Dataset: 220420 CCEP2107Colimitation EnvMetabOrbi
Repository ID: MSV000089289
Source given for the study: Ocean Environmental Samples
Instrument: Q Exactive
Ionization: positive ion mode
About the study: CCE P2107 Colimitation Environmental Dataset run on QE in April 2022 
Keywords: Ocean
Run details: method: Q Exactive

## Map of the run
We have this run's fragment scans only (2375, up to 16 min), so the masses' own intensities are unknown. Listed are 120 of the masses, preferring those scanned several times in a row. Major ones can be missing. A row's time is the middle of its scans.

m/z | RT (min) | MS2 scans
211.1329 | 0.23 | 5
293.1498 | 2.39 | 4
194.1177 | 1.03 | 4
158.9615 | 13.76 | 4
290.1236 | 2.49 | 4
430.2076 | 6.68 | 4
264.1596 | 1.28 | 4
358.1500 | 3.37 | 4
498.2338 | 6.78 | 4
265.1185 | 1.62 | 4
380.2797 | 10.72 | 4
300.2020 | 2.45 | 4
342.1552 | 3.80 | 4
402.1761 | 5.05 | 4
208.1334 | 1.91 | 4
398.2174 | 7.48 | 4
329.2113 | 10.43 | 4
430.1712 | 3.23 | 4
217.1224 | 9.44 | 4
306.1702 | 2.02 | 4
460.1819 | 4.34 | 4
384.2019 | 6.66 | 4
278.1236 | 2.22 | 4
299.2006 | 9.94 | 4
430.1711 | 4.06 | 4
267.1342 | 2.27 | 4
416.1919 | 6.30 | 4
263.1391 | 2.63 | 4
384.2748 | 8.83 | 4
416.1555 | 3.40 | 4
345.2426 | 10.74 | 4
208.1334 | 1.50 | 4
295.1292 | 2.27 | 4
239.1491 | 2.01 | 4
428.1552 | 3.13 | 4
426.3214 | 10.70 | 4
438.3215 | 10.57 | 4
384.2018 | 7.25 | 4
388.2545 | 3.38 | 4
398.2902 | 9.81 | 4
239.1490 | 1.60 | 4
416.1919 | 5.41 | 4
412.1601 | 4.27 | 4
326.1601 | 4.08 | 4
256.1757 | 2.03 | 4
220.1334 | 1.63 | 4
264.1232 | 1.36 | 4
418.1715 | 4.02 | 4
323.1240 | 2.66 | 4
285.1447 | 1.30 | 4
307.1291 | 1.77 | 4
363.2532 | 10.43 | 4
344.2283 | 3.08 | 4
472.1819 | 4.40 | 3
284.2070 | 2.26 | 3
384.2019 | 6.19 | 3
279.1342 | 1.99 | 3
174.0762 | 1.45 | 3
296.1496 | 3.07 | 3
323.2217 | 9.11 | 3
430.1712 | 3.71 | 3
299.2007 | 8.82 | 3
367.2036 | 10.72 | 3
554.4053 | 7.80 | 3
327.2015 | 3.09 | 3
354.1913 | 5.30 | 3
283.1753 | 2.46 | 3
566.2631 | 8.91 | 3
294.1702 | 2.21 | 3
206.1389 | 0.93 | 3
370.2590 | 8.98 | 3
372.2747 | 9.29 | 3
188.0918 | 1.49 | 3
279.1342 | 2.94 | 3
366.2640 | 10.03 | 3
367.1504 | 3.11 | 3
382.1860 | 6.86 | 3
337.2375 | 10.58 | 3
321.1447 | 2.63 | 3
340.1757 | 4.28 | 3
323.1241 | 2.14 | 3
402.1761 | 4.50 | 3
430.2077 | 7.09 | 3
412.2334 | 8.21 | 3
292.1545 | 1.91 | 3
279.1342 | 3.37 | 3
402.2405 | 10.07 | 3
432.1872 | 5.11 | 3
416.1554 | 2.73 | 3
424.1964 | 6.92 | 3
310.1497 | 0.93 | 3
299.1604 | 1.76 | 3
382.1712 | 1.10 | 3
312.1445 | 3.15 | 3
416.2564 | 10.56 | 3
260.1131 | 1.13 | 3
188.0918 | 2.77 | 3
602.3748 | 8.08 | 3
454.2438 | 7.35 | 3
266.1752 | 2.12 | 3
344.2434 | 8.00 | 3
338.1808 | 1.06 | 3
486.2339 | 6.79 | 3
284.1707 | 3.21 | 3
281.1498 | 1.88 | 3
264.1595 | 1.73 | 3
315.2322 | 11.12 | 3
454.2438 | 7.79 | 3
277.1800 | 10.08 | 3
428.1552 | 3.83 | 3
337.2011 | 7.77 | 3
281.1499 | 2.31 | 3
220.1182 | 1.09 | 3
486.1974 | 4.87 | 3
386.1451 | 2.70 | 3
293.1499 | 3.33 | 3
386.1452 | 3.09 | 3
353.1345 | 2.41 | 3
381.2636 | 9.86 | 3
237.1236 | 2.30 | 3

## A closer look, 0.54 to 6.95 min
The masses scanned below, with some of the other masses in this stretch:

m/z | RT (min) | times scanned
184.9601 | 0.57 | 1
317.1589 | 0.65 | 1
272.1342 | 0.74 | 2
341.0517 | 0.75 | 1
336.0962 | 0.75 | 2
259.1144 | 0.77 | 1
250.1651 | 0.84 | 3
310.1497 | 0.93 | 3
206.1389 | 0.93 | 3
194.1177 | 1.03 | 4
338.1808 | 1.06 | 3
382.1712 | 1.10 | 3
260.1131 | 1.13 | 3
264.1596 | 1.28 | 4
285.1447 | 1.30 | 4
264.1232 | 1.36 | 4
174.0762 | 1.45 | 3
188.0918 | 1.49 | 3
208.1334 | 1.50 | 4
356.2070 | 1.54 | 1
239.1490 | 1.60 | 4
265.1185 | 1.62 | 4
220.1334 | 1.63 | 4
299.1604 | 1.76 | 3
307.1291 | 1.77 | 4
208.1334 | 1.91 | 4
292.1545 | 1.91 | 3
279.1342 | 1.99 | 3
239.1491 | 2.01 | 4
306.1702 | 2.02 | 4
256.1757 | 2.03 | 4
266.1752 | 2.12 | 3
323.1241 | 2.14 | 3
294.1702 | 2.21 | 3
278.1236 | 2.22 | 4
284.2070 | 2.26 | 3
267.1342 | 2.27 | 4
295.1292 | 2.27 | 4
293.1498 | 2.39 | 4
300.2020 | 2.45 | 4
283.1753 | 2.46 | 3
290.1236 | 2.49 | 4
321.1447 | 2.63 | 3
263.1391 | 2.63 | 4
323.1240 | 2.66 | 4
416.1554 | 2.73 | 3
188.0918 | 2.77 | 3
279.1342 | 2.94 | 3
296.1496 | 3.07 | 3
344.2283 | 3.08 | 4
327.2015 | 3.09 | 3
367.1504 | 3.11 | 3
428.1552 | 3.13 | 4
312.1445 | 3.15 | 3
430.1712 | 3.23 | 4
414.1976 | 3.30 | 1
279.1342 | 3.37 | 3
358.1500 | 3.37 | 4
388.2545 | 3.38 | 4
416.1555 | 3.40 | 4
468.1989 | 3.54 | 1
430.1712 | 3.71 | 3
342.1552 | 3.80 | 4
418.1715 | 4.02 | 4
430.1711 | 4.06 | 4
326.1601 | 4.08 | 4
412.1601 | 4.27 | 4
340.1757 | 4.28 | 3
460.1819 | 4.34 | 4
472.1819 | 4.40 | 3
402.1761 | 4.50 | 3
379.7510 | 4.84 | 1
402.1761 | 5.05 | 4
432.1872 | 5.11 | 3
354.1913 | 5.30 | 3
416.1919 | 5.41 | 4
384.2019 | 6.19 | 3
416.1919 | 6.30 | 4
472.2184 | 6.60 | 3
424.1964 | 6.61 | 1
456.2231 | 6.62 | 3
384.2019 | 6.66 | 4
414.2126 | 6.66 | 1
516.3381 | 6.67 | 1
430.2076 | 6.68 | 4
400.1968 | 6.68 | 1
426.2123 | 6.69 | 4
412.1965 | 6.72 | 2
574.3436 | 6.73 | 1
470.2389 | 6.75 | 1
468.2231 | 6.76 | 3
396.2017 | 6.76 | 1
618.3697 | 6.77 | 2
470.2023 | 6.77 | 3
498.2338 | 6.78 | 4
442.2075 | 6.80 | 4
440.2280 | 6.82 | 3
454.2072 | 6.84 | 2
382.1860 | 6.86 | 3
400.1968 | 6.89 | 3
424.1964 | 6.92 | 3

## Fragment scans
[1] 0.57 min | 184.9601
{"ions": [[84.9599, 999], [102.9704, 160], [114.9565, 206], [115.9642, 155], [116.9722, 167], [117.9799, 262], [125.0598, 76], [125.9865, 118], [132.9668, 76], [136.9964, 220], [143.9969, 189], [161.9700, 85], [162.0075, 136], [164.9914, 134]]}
Likely inorganic or metal-containing ion.

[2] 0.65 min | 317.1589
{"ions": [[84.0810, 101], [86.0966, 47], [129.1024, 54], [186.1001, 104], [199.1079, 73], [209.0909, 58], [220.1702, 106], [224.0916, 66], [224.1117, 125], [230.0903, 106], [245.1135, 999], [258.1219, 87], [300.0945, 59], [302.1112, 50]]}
Low-mass fragments fit 129.1024 C6H13N2O+, 84.0810 C5H10N+.

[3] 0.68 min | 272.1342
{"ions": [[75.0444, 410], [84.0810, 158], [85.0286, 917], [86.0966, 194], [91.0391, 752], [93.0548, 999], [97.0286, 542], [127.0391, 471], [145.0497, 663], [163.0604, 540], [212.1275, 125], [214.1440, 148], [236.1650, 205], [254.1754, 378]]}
Tentatively 2-(alpha-galactosyl)glycerol, OCC(CO)OC1OC(CO)C(O)C(O)C1O or a related isomer (C9H18O8, [M+NH4]+). Likely class: Glycerolipids.
Annotated peaks:
- 75.0444 = C3H7O2+ loss of C6H15NO6
- 85.0286 = C4H5O2+
- 91.0391 = C3H7O3+ loss of C6H15NO5
- 93.0548 = C3H9O3+ loss of C6H13NO5
- 97.0286 = C5H5O2+
- 127.0391 = C6H7O3+
- 145.0497 = C6H9O4+
- 163.0604 = C6H11O5+

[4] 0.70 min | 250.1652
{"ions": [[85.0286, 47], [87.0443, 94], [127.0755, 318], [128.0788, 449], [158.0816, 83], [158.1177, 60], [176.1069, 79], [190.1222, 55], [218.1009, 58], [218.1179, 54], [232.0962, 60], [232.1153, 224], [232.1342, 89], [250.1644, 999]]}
Tentative composition C11H24NO5+. This spectrum alone may not be enough to confirm it.

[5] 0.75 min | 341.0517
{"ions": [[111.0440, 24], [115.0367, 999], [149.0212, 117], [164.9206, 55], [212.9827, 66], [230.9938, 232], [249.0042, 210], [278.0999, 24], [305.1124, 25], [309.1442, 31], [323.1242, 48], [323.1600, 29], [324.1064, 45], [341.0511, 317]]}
Tentatively O=S(=O)(O)CC1OC(OCC(O)CO)C(O)C(O)C1O or a related isomer (C9H18O10S, [M+Na]+).
Annotated peaks:
- 115.0367 = C3H8NaO3+
- 249.0042 = C6H10NaO7S+ loss of C3H8O3
- 341.0511 = C9H18NaO10S+ precursor

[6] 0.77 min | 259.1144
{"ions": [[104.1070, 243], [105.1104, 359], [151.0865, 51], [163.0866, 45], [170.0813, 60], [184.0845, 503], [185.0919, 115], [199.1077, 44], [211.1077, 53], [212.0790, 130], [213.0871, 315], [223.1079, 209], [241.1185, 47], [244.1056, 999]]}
No confident match or formula.

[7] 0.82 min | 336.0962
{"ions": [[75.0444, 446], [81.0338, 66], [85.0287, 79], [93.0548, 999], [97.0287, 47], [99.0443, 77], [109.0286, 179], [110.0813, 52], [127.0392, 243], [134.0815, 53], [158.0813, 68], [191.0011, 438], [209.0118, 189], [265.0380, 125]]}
Appears at about the same time as scan 5, and together they fit one molecule, C9H18O10S, as [M+Na]+ there and [M+NH4]+ here. Tentatively O=S(=O)(O)CC1OC(OCC(O)CO)C(O)C(O)C1O or a related isomer (C9H18O10S, [M+NH4]+).
Annotated peaks:
- 75.0444 = C3H7O2+
- 81.0338 = C5H5O+
- 85.0287 = C4H5O2+
- 93.0548 = C3H9O3+
- 97.0287 = C5H5O2+
- 99.0443 = C5H7O2+
- 109.0286 = C6H5O2+
- 127.0392 = C6H7O3+
- 158.0813 = C7H12NO3+
- 191.0011 = C6H7O5S+
- 209.0118 = C6H9O6S+
- 265.0380 = C9H13O7S+

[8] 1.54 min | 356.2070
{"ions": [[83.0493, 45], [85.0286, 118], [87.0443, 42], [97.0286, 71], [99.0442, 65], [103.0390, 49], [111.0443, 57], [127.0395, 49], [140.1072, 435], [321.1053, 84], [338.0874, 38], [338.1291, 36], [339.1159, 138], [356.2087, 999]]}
Low-mass fragments fit 140.1072 C8H14NO+, 127.0395 C6H7O3+, 111.0443 C6H7O2+, 103.0390 C4H7O3+, 99.0442 C5H7O2+, 97.0286 C5H5O2+, 87.0443 C4H7O2+, 85.0286 C4H5O2+, 83.0493 C5H7O+.

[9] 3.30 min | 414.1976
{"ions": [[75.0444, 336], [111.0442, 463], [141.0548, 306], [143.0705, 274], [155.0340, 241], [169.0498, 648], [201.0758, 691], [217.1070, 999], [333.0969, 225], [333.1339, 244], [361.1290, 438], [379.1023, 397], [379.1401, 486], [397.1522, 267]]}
Ion C16H32NO11+, likely [M+NH4]+ of C16H28O11; structure open.
Annotated peaks:
- 75.0444 = C3H7O2+
- 111.0442 = C6H7O2+
- 141.0548 = C7H9O3+
- 143.0705 = C7H11O3+
- 155.0340 = C7H7O4+
- 169.0498 = C8H9O4+
- 201.0758 = C9H13O5+
- 217.1070 = C10H17O5+ loss of C6H15NO6

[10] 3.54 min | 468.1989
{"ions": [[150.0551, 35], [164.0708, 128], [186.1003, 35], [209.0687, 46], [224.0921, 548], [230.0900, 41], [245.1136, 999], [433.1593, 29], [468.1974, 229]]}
Formula candidates: C21H30N3O9+, score 0.12.

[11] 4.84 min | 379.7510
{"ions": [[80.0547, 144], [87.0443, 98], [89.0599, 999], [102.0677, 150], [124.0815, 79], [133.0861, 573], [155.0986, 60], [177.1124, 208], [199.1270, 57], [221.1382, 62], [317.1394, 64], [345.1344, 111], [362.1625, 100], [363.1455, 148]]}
Low-mass fragments fit 133.0861 C6H13O3+, 89.0599 C4H9O2+, 87.0443 C4H7O2+.

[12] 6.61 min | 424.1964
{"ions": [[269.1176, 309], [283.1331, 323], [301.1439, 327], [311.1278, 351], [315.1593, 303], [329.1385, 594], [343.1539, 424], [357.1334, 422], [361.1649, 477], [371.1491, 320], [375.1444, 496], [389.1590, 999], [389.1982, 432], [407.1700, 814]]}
Ion C21H30NO8+, likely [M+NH4]+ of C21H26O8; structure open.
Annotated peaks:
- 283.1331 = C18H19O3+
- 301.1439 = C18H21O4+ loss of C3H9NO4
- 311.1278 = C19H19O4+
- 315.1593 = C19H23O4+ loss of C2H7NO4
- 329.1385 = C19H21O5+
- 343.1539 = C20H23O5+
- 357.1334 = C20H21O6+
- 361.1649 = C20H25O6+ loss of CH5NO2
- 371.1491 = C21H23O6+ loss of 2 H2O + NH3
- 375.1444 = C20H23O7+
- 389.1590 = C21H25O7+ loss of H2O + NH3
- 407.1700 = C21H27O8+ loss of NH3

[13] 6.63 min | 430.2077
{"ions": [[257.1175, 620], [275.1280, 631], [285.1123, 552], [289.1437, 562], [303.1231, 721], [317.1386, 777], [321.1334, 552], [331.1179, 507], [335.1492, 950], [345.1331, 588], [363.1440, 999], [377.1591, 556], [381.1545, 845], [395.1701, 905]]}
Ion C20H32NO9+, likely [M+NH4]+ of C20H28O9; structure open.
Annotated peaks:
- 285.1123 = C17H17O4+
- 289.1437 = C17H21O4+
- 303.1231 = C17H19O5+
- 317.1386 = C18H21O5+
- 321.1334 = C17H21O6+
- 331.1179 = C18H19O6+
- 335.1492 = C18H23O6+
- 345.1331 = C19H21O6+
- 363.1440 = C19H23O7+
- 377.1591 = C20H25O7+ loss of 2 H2O + NH3
- 381.1545 = C19H25O8+
- 395.1701 = C20H27O8+ loss of H2O + NH3

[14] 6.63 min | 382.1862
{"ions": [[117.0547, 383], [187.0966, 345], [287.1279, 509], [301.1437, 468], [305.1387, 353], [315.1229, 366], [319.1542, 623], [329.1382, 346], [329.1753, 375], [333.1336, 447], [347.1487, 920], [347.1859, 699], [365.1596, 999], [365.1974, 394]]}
Ion formula C19H28NO7+; adduct and structure open.
Annotated peaks:
- 117.0547 = C5H9O3+
- 187.0966 = C9H15O4+ loss of C10H13NO3
- 287.1279 = C17H19O4+
- 301.1437 = C18H21O4+
- 305.1387 = C17H21O5+ loss of C2H7NO2
- 315.1229 = C18H19O5+
- 319.1542 = C18H23O5+ loss of CH5NO2
- 329.1382 = C19H21O5+ loss of 2 H2O + NH3
- 333.1336 = C18H21O6+
- 347.1487 = C19H23O6+ loss of H2O + NH3
- 365.1596 = C19H25O7+ loss of NH3

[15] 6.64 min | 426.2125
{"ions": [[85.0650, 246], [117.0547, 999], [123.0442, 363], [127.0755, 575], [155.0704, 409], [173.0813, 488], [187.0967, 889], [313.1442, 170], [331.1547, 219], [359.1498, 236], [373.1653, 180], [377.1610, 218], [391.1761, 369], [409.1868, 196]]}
Ion C21H32NO8+, likely [M+NH4]+ of C21H28O8; structure open.
Annotated peaks:
- 85.0650 = C5H9O+
- 117.0547 = C5H9O3+
- 123.0442 = C7H7O2+
- 127.0755 = C7H11O2+
- 155.0704 = C8H11O3+
- 173.0813 = C8H13O4+
- 187.0967 = C9H15O4+
- 313.1442 = C19H21O4+
- 331.1547 = C19H23O5+
- 359.1498 = C20H23O6+
- 373.1653 = C21H25O6+ loss of 2 H2O + NH3
- 391.1761 = C21H27O7+ loss of H2O + NH3
- 409.1868 = C21H29O8+ loss of NH3

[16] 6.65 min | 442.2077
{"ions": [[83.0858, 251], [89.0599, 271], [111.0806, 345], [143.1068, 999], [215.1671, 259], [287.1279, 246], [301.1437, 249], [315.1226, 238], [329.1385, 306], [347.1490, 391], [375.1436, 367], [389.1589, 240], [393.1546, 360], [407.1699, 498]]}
Ion formula C21H32NO9+; adduct and structure open.
Annotated peaks:
- 83.0858 = C6H11+
- 89.0599 = C4H9O2+
- 111.0806 = C7H11O+
- 143.1068 = C8H15O2+
- 215.1671 = C15H21N+•
- 301.1437 = C18H21O4+
- 315.1226 = C18H19O5+
- 329.1385 = C19H21O5+
- 347.1490 = C19H23O6+
- 375.1436 = C20H23O7+
- 389.1589 = C21H25O7+ loss of 2 H2O + NH3
- 393.1546 = C20H25O8+
- 407.1699 = C21H27O8+ loss of H2O + NH3

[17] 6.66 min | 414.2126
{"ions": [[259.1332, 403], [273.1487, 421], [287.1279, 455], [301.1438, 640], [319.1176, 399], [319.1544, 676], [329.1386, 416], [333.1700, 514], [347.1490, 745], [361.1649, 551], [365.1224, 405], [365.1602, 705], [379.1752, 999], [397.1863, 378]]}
Ion C20H32NO8+, likely [M+NH4]+ of C20H28O8; structure open.
Annotated peaks:
- 273.1487 = C17H21O3+
- 287.1279 = C17H19O4+
- 301.1438 = C18H21O4+
- 319.1176 = C17H19O6+
- 319.1544 = C18H23O5+
- 329.1386 = C19H21O5+
- 333.1700 = C19H25O5+
- 347.1490 = C19H23O6+
- 361.1649 = C20H25O6+ loss of 2 H2O + NH3
- 365.1602 = C19H25O7+
- 379.1752 = C20H27O7+ loss of H2O + NH3
- 397.1863 = C20H29O8+ loss of NH3

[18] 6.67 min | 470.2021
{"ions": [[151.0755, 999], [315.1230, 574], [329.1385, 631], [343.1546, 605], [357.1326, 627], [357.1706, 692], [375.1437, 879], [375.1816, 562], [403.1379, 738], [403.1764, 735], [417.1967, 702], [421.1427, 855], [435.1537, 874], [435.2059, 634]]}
Ion C22H32NO10+, likely [M+NH4]+ of C22H28O10; structure open.
Annotated peaks:
- 151.0755 = C9H11O2+
- 329.1385 = C19H21O5+
- 343.1546 = C20H23O5+
- 357.1326 = C20H21O6+
- 357.1706 = C21H25O5+
- 375.1437 = C20H23O7+
- 375.1816 = C21H27O6+ loss of CH5NO4

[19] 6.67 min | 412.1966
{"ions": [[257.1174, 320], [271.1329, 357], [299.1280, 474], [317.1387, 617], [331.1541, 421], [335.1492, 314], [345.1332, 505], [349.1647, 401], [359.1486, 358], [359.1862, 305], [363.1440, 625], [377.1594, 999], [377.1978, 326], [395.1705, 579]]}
Ion C20H30NO8+, likely [M+NH4]+ of C20H26O8; structure open.
Annotated peaks:
- 271.1329 = C17H19O3+
- 299.1280 = C18H19O4+
- 317.1387 = C18H21O5+
- 331.1541 = C19H23O5+
- 335.1492 = C18H23O6+ loss of C2H7NO2
- 345.1332 = C19H21O6+
- 349.1647 = C19H25O6+ loss of CH5NO2
- 359.1486 = C20H23O6+ loss of 2 H2O + NH3
- 363.1440 = C19H23O7+
- 377.1594 = C20H25O7+ loss of H2O + NH3
- 395.1705 = C20H27O8+ loss of NH3

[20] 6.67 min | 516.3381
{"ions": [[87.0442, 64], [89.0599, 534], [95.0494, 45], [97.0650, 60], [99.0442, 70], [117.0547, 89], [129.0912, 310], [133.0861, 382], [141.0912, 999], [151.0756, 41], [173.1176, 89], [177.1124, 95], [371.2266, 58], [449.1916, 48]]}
Ion C23H50NO11+, likely [M+NH4]+ of C23H46O11; structure open.
Annotated peaks:
- 87.0442 = C4H7O2+
- 89.0599 = C4H9O2+
- 95.0494 = C6H7O+
- 97.0650 = C6H9O+
- 99.0442 = C5H7O2+
- 117.0547 = C5H9O3+
- 129.0912 = C7H13O2+
- 133.0861 = C6H13O3+
- 141.0912 = C8H13O2+
- 151.0756 = C9H11O2+
- 173.1176 = C9H17O3+
- 177.1124 = C8H17O4+
Chance of each structure for C23H46O11 [M+NH4]+:
- 0.17 C=CCOCCOCCOCCOCCOCCOCCOCCOCCOCCOCCO
- 0.83 none of these

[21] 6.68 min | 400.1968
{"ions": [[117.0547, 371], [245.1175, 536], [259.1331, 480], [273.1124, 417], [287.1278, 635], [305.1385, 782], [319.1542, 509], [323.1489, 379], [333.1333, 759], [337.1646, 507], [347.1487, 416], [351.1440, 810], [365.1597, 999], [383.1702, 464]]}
Ion C19H30NO8+, likely [M+NH4]+ of C19H26O8; structure open.
Annotated peaks:
- 117.0547 = C5H9O3+
- 259.1331 = C16H19O3+
- 273.1124 = C16H17O4+
- 287.1278 = C17H19O4+
- 305.1385 = C17H21O5+
- 319.1542 = C18H23O5+
- 323.1489 = C17H23O6+ loss of C2H7NO2
- 333.1333 = C18H21O6+
- 337.1646 = C18H25O6+ loss of CH5NO2
- 347.1487 = C19H23O6+ loss of 2 H2O + NH3
- 351.1440 = C18H23O7+
- 365.1597 = C19H25O7+ loss of H2O + NH3
- 383.1702 = C19H27O8+ loss of NH3

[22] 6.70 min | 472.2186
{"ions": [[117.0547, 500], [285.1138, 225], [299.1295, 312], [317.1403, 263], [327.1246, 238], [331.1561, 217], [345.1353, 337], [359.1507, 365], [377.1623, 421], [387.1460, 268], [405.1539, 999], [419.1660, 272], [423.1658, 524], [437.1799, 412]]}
Ion C22H34NO10+, likely [M+NH4]+ of C22H30O10; structure open.
Annotated peaks:
- 117.0547 = C5H9O3+
- 405.1539 = C21H25O8+
- 423.1658 = C21H27O9+
- 437.1799 = C22H29O9+ loss of H2O + NH3

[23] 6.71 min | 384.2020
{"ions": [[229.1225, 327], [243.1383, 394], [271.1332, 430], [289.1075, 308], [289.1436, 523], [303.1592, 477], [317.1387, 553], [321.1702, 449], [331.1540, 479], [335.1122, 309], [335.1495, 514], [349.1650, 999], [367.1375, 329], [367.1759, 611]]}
Ion C19H30NO7+, likely [M+NH4]+ of C19H26O7; structure open.
Annotated peaks:
- 243.1383 = C16H19O2+
- 271.1332 = C17H19O3+
- 289.1075 = C16H17O5+
- 289.1436 = C17H21O4+
- 303.1592 = C18H23O4+
- 317.1387 = C18H21O5+
- 321.1702 = C18H25O5+ loss of CH5NO2
- 331.1540 = C19H23O5+ loss of 2 H2O + NH3
- 335.1495 = C18H23O6+
- 349.1650 = C19H25O6+ loss of H2O + NH3
- 367.1759 = C19H27O7+ loss of NH3

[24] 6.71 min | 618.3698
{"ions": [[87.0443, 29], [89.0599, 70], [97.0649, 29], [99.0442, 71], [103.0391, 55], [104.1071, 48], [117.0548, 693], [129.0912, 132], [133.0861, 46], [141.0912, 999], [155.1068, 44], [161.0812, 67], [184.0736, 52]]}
Ion C27H56NO14+, likely [M+NH4]+ of C27H52O14; structure open.
Annotated peaks:
- 89.0599 = C4H9O2+
- 99.0442 = C5H7O2+
- 103.0391 = C4H7O3+
- 117.0548 = C5H9O3+
- 129.0912 = C7H13O2+
- 133.0861 = C6H13O3+
- 141.0912 = C8H13O2+
- 155.1068 = C9H15O2+
- 161.0812 = C7H13O4+

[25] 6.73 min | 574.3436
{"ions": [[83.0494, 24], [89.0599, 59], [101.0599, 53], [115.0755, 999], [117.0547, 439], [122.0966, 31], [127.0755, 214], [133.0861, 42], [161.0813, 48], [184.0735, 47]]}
Ion C25H52NO13+, likely [M+NH4]+ of C25H48O13; structure open.
Annotated peaks:
- 89.0599 = C4H9O2+
- 101.0599 = C5H9O2+
- 115.0755 = C6H11O2+
- 117.0547 = C5H9O3+
- 127.0755 = C7H11O2+
- 133.0861 = C6H13O3+
- 161.0813 = C7H13O4+
Chance of each structure for C25H48O13 [M+NH4]+:
- 0.06 CCCC(=O)OCCOCCOCCOCCOCCOCCOCCOCCOCCOCC(=O)OC
- 0.05 CCCC(=O)OCCOCCOCCOCCOCCOCCOCCOCCOCCOCCC(=O)O
- 0.89 none of these

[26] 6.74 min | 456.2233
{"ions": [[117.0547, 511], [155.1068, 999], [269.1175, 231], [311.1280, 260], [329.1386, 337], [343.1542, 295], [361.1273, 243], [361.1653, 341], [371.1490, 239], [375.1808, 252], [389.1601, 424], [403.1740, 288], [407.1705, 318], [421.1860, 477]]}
Ion C22H34NO9+, likely [M+NH4]+ of C22H30O9; structure open.
Annotated peaks:
- 117.0547 = C5H9O3+
- 155.1068 = C9H15O2+
- 311.1280 = C19H19O4+
- 329.1386 = C19H21O5+
- 343.1542 = C20H23O5+
- 361.1653 = C20H25O6+
- 371.1490 = C21H23O6+
- 375.1808 = C21H27O6+
- 389.1601 = C21H25O7+
- 407.1705 = C21H27O8+
- 421.1860 = C22H29O8+ loss of H2O + NH3

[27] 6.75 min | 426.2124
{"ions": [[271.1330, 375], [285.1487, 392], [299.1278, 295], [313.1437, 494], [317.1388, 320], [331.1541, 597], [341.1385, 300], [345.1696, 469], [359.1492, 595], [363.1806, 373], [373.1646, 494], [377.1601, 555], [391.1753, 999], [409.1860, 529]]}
Ion C21H32NO8+, likely [M+NH4]+ of C21H28O8; structure open.
Annotated peaks:
- 285.1487 = C18H21O3+
- 299.1278 = C18H19O4+
- 313.1437 = C19H21O4+
- 317.1388 = C18H21O5+
- 331.1541 = C19H23O5+
- 341.1385 = C20H21O5+
- 345.1696 = C20H25O5+
- 359.1492 = C20H23O6+
- 363.1806 = C20H27O6+ loss of CH5NO2
- 373.1646 = C21H25O6+ loss of 2 H2O + NH3
- 377.1601 = C20H25O7+
- 391.1753 = C21H27O7+ loss of H2O + NH3
- 409.1860 = C21H29O8+ loss of NH3

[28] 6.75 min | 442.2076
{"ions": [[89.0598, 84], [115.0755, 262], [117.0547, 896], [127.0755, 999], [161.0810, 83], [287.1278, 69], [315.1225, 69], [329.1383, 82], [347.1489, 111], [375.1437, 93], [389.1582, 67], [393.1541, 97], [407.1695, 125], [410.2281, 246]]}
Ion C21H32NO9+, likely [M+NH4]+ of C21H28O9; structure open.
Annotated peaks:
- 89.0598 = C4H9O2+
- 115.0755 = C6H11O2+
- 117.0547 = C5H9O3+
- 127.0755 = C7H11O2+
- 161.0810 = C7H13O4+
- 315.1225 = C18H19O5+
- 329.1383 = C19H21O5+
- 347.1489 = C19H23O6+
- 375.1437 = C20H23O7+
- 393.1541 = C20H25O8+
- 407.1695 = C21H27O8+ loss of H2O + NH3

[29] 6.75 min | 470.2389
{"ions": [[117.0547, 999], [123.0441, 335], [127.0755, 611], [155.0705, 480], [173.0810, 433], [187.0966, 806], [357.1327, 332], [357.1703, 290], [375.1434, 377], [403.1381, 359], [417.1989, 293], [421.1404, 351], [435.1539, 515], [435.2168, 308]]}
Ion formula C23H36NO9+; adduct and structure open.
Annotated peaks:
- 117.0547 = C5H9O3+
- 123.0441 = C7H7O2+
- 127.0755 = C7H11O2+
- 155.0705 = C8H11O3+
- 173.0810 = C8H13O4+
- 187.0966 = C9H15O4+
- 357.1327 = C20H21O6+
- 357.1703 = C21H25O5+
- 375.1434 = C20H23O7+
- 417.1989 = C19H31NO9+•

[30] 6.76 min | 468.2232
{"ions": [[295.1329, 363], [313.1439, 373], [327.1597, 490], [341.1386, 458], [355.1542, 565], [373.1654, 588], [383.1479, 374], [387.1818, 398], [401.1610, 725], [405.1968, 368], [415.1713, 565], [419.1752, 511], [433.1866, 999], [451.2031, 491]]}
Ion C23H34NO9+, likely [M+NH4]+ of C23H30O9; structure open.
Annotated peaks:
- 327.1597 = C20H23O4+
- 341.1386 = C20H21O5+
- 355.1542 = C21H23O5+
- 373.1654 = C21H25O6+
- 401.1610 = C22H25O7+
- 433.1866 = C23H29O8+ loss of H2O + NH3

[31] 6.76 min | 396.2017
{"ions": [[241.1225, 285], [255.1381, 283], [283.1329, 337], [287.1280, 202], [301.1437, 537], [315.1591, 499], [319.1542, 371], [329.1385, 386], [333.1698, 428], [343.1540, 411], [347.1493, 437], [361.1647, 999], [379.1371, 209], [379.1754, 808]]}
Ion C20H30NO7+, likely [M+NH4]+ of C20H26O7; structure open.
Annotated peaks:
- 255.1381 = C17H19O2+
- 283.1329 = C18H19O3+
- 287.1280 = C17H19O4+
- 301.1437 = C18H21O4+
- 315.1591 = C19H23O4+
- 319.1542 = C18H23O5+ loss of C2H7NO2
- 329.1385 = C19H21O5+
- 333.1698 = C19H25O5+ loss of CH5NO2
- 343.1540 = C20H23O5+ loss of 2 H2O + NH3
- 347.1493 = C19H23O6+
- 361.1647 = C20H25O6+ loss of H2O + NH3
- 379.1754 = C20H27O7+ loss of NH3

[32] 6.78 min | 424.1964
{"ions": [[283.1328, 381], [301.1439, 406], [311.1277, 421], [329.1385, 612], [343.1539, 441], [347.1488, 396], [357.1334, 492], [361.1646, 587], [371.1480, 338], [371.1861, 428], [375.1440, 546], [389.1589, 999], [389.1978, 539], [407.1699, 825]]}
Ion C21H30NO8+, likely [M+NH4]+ of C21H26O8; structure open.
Annotated peaks:
- 283.1328 = C18H19O3+
- 301.1439 = C18H21O4+ loss of C3H9NO4
- 311.1277 = C19H19O4+
- 329.1385 = C19H21O5+
- 343.1539 = C20H23O5+
- 347.1488 = C19H23O6+ loss of C2H7NO2
- 357.1334 = C20H21O6+
- 361.1646 = C20H25O6+ loss of CH5NO2
- 375.1440 = C20H23O7+
- 389.1589 = C21H25O7+ loss of H2O + NH3
- 407.1699 = C21H27O8+ loss of NH3

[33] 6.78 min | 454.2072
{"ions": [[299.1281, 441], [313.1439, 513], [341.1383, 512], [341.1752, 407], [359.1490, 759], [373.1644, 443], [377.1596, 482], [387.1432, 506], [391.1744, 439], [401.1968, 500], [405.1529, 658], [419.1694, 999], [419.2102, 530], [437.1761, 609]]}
Ion C22H32NO9+, likely [M+NH4]+ of C22H28O9; structure open.
Annotated peaks:
- 313.1439 = C19H21O4+
- 341.1383 = C20H21O5+
- 341.1752 = C21H25O4+
- 359.1490 = C20H23O6+
- 373.1644 = C21H25O6+
- 377.1596 = C20H25O7+ loss of C2H7NO2
- 387.1432 = C21H23O7+
- 391.1744 = C21H27O7+ loss of CH5NO2
- 419.1694 = C22H27O8+ loss of H2O + NH3

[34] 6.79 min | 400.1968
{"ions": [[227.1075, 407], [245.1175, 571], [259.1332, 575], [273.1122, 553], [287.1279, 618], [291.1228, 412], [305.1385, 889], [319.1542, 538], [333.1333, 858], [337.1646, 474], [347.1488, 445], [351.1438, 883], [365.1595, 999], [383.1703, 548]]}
Ion C19H30NO8+, likely [M+NH4]+ of C19H26O8; structure open.
Annotated peaks:
- 259.1332 = C16H19O3+
- 273.1122 = C16H17O4+
- 287.1279 = C17H19O4+
- 291.1228 = C16H19O5+
- 305.1385 = C17H21O5+
- 319.1542 = C18H23O5+
- 333.1333 = C18H21O6+
- 337.1646 = C18H25O6+ loss of CH5NO2
- 347.1488 = C19H23O6+ loss of 2 H2O + NH3
- 351.1438 = C18H23O7+
- 365.1595 = C19H25O7+ loss of H2O + NH3
- 383.1703 = C19H27O8+ loss of NH3

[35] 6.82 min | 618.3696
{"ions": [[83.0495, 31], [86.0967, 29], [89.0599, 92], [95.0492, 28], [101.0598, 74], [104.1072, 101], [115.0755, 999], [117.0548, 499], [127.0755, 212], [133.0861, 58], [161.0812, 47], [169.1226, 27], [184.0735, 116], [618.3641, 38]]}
Ion C27H56NO14+, likely [M+NH4]+ of C27H52O14; structure open.
Annotated peaks:
- 89.0599 = C4H9O2+
- 101.0598 = C5H9O2+
- 115.0755 = C6H11O2+
- 117.0548 = C5H9O3+
- 127.0755 = C7H11O2+
- 133.0861 = C6H13O3+
- 161.0812 = C7H13O4+
- 618.3641 = C27H56NO14+ precursor
Chance of each structure for C27H52O14 [M+NH4]+:
- 0.27 C=COCCOCCOCCOCCOCCOCCOCCOCCOCCOCCOCCOCC(=O)OC
- 0.08 C=COCCOCCOCCOCCOCCOCCOCCOCCOCCOCCOCCOCCC(=O)O
- 0.05 CCCC(=O)OCCOCCOCCOCCOCCOCCOCCOCCOCCOCCOCC(=O)OC
- 0.60 none of these

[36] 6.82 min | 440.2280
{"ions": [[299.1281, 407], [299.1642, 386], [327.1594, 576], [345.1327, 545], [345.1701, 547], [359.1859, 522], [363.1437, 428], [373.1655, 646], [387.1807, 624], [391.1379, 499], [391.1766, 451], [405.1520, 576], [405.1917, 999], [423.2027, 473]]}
Ion C22H34NO8+, likely [M+NH4]+ of C22H30O8; structure open.
Annotated peaks:
- 299.1642 = C19H23O3+
- 327.1594 = C20H23O4+
- 345.1327 = C19H21O6+
- 345.1701 = C20H25O5+
- 359.1859 = C21H27O5+
- 363.1437 = C19H23O7+
- 373.1655 = C21H25O6+
- 387.1807 = C22H27O6+ loss of 2 H2O + NH3
- 391.1766 = C21H27O7+
- 405.1917 = C22H29O7+ loss of H2O + NH3
- 423.2027 = C22H31O8+ loss of NH3

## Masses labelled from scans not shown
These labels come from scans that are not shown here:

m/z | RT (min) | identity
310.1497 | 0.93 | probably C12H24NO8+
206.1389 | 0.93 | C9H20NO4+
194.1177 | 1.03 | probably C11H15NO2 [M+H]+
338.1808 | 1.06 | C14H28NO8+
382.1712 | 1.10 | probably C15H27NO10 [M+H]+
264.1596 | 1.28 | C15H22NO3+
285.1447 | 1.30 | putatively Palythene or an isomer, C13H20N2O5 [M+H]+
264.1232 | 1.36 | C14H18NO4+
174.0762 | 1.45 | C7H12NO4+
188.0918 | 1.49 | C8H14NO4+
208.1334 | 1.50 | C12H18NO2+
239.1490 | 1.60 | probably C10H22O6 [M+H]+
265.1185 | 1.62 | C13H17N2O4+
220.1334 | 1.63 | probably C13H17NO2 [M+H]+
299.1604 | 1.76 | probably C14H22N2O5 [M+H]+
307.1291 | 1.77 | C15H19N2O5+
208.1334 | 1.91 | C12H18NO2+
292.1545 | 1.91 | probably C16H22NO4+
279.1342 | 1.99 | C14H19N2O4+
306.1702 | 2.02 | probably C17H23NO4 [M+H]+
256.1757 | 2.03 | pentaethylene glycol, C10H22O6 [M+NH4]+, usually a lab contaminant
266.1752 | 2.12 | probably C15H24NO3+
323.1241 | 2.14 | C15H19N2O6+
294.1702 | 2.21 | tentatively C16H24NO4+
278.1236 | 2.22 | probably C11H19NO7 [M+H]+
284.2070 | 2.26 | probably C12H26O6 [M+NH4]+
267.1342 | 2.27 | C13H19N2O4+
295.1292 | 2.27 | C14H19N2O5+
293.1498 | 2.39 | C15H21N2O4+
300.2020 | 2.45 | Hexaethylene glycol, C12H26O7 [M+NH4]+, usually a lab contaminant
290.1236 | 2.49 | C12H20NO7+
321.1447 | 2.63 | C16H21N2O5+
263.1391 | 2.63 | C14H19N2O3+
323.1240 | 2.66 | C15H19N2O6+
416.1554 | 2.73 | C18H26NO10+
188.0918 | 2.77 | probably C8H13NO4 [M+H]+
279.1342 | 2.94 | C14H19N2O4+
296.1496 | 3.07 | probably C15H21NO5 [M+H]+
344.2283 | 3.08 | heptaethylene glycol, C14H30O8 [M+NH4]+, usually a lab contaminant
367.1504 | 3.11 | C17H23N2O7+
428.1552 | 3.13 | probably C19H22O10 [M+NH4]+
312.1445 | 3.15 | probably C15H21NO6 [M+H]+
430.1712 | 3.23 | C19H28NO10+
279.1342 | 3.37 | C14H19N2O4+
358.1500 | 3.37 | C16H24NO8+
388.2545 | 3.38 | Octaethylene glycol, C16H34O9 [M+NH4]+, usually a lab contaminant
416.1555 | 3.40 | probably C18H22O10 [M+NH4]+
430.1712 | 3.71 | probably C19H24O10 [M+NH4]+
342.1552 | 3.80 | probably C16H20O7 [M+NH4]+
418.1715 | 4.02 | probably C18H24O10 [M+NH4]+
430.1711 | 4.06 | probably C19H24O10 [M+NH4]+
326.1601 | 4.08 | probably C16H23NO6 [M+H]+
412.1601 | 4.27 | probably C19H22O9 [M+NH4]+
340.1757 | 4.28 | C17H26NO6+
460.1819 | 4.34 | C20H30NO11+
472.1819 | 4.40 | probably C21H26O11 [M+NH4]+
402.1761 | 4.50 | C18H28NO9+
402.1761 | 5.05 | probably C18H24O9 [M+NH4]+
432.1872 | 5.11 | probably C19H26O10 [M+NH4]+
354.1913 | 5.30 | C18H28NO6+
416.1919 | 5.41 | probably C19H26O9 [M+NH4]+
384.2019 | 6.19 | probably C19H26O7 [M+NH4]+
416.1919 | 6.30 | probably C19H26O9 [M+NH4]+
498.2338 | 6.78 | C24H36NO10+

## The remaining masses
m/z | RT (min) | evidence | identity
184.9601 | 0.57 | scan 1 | probably an inorganic or metal-containing ion
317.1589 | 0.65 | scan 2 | unassigned
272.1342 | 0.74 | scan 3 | tentatively 2-(alpha-galactosyl)glycerol or an isomer, C9H18O8 [M+NH4]+
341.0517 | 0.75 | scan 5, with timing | probably [M+Na]+ of the molecule that gives 336.0962 (tentatively O=S(=O)(O)CC1OC(OCC(O)CO)C(O)C(O)C1O or an isomer)
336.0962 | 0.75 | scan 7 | tentatively O=S(=O)(O)CC1OC(OCC(O)CO)C(O)C(O)C1O or an isomer, C9H18O10S [M+NH4]+
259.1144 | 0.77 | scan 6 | unassigned
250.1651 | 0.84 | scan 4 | tentatively C11H24NO5+
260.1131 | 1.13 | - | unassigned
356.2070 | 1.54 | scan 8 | unassigned
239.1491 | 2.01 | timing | probably [M+H]+ of the molecule that gives 256.1757 (pentaethylene glycol), usually a lab contaminant
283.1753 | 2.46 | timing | probably [M+H]+ of the molecule that gives 300.2020 (Hexaethylene glycol), usually a lab contaminant
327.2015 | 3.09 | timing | probably [M+H]+ of the molecule that gives 344.2283 (heptaethylene glycol), usually a lab contaminant
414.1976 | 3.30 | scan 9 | probably C16H28O11 [M+NH4]+
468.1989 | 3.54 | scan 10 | unassigned
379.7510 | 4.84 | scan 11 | unassigned
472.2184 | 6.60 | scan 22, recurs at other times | probably C22H30O10 [M+NH4]+ (perhaps background, or a peak's tail)
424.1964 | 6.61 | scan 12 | probably C21H26O8 [M+NH4]+
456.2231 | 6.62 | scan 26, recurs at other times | probably C22H30O9 [M+NH4]+ (perhaps background, or a peak's tail)
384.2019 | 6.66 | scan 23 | probably C19H26O7 [M+NH4]+
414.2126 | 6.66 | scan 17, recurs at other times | probably C20H28O8 [M+NH4]+ (perhaps background, or a peak's tail)
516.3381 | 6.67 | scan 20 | probably C23H46O11 [M+NH4]+, in a PEG-type series, so probably a contaminant
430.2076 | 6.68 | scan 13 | probably C20H28O9 [M+NH4]+
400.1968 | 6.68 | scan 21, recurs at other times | probably C19H26O8 [M+NH4]+ (perhaps background, or a peak's tail)
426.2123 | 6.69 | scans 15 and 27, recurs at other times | probably C21H28O8 [M+NH4]+ (perhaps background, or a peak's tail)
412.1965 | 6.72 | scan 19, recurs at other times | probably C20H26O8 [M+NH4]+ (perhaps background, or a peak's tail)
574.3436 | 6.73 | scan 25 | probably C25H48O13 [M+NH4]+, in a PEG-type series, so probably a contaminant
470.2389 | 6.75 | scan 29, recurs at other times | C23H36NO9+ (perhaps background, or a peak's tail)
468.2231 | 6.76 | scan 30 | probably C23H30O9 [M+NH4]+
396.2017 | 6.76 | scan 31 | probably C20H26O7 [M+NH4]+
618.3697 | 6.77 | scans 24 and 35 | probably C27H52O14 [M+NH4]+, in a PEG-type series, so probably a contaminant
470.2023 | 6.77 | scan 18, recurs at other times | probably C22H28O10 [M+NH4]+ (perhaps background, or a peak's tail)
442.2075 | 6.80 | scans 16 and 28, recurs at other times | probably C21H28O9 [M+NH4]+ (perhaps background, or a peak's tail)
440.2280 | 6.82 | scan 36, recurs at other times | probably C22H30O8 [M+NH4]+ (perhaps background, or a peak's tail)
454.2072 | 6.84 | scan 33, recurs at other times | probably C22H28O9 [M+NH4]+ (perhaps background, or a peak's tail)
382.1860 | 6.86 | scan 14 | C19H28NO7+
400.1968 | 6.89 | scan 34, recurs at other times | probably C19H26O8 [M+NH4]+ (perhaps background, or a peak's tail)
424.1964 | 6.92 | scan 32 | probably C21H26O8 [M+NH4]+

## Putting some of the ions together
- At 0.75 min, 2 masses probably come from one molecule, tentatively O=S(=O)(O)CC1OC(OCC(O)CO)C(O)C(O)C1O or an isomer (C9H18O10S): 336.0962 [M+NH4]+ and 341.0517 [M+Na]+.
- At 2.03 min, 2 masses probably come from one molecule, pentaethylene glycol (C10H22O6), usually a lab contaminant: 256.1757 [M+NH4]+ and 239.1491 [M+H]+.
- At 2.45 min, 2 masses probably come from one molecule, Hexaethylene glycol (C12H26O7), usually a lab contaminant: 300.2020 [M+NH4]+ and 283.1753 [M+H]+.
- At 3.08 min, 2 masses probably come from one molecule, heptaethylene glycol (C14H30O8), usually a lab contaminant: 344.2283 [M+NH4]+ and 327.2015 [M+H]+.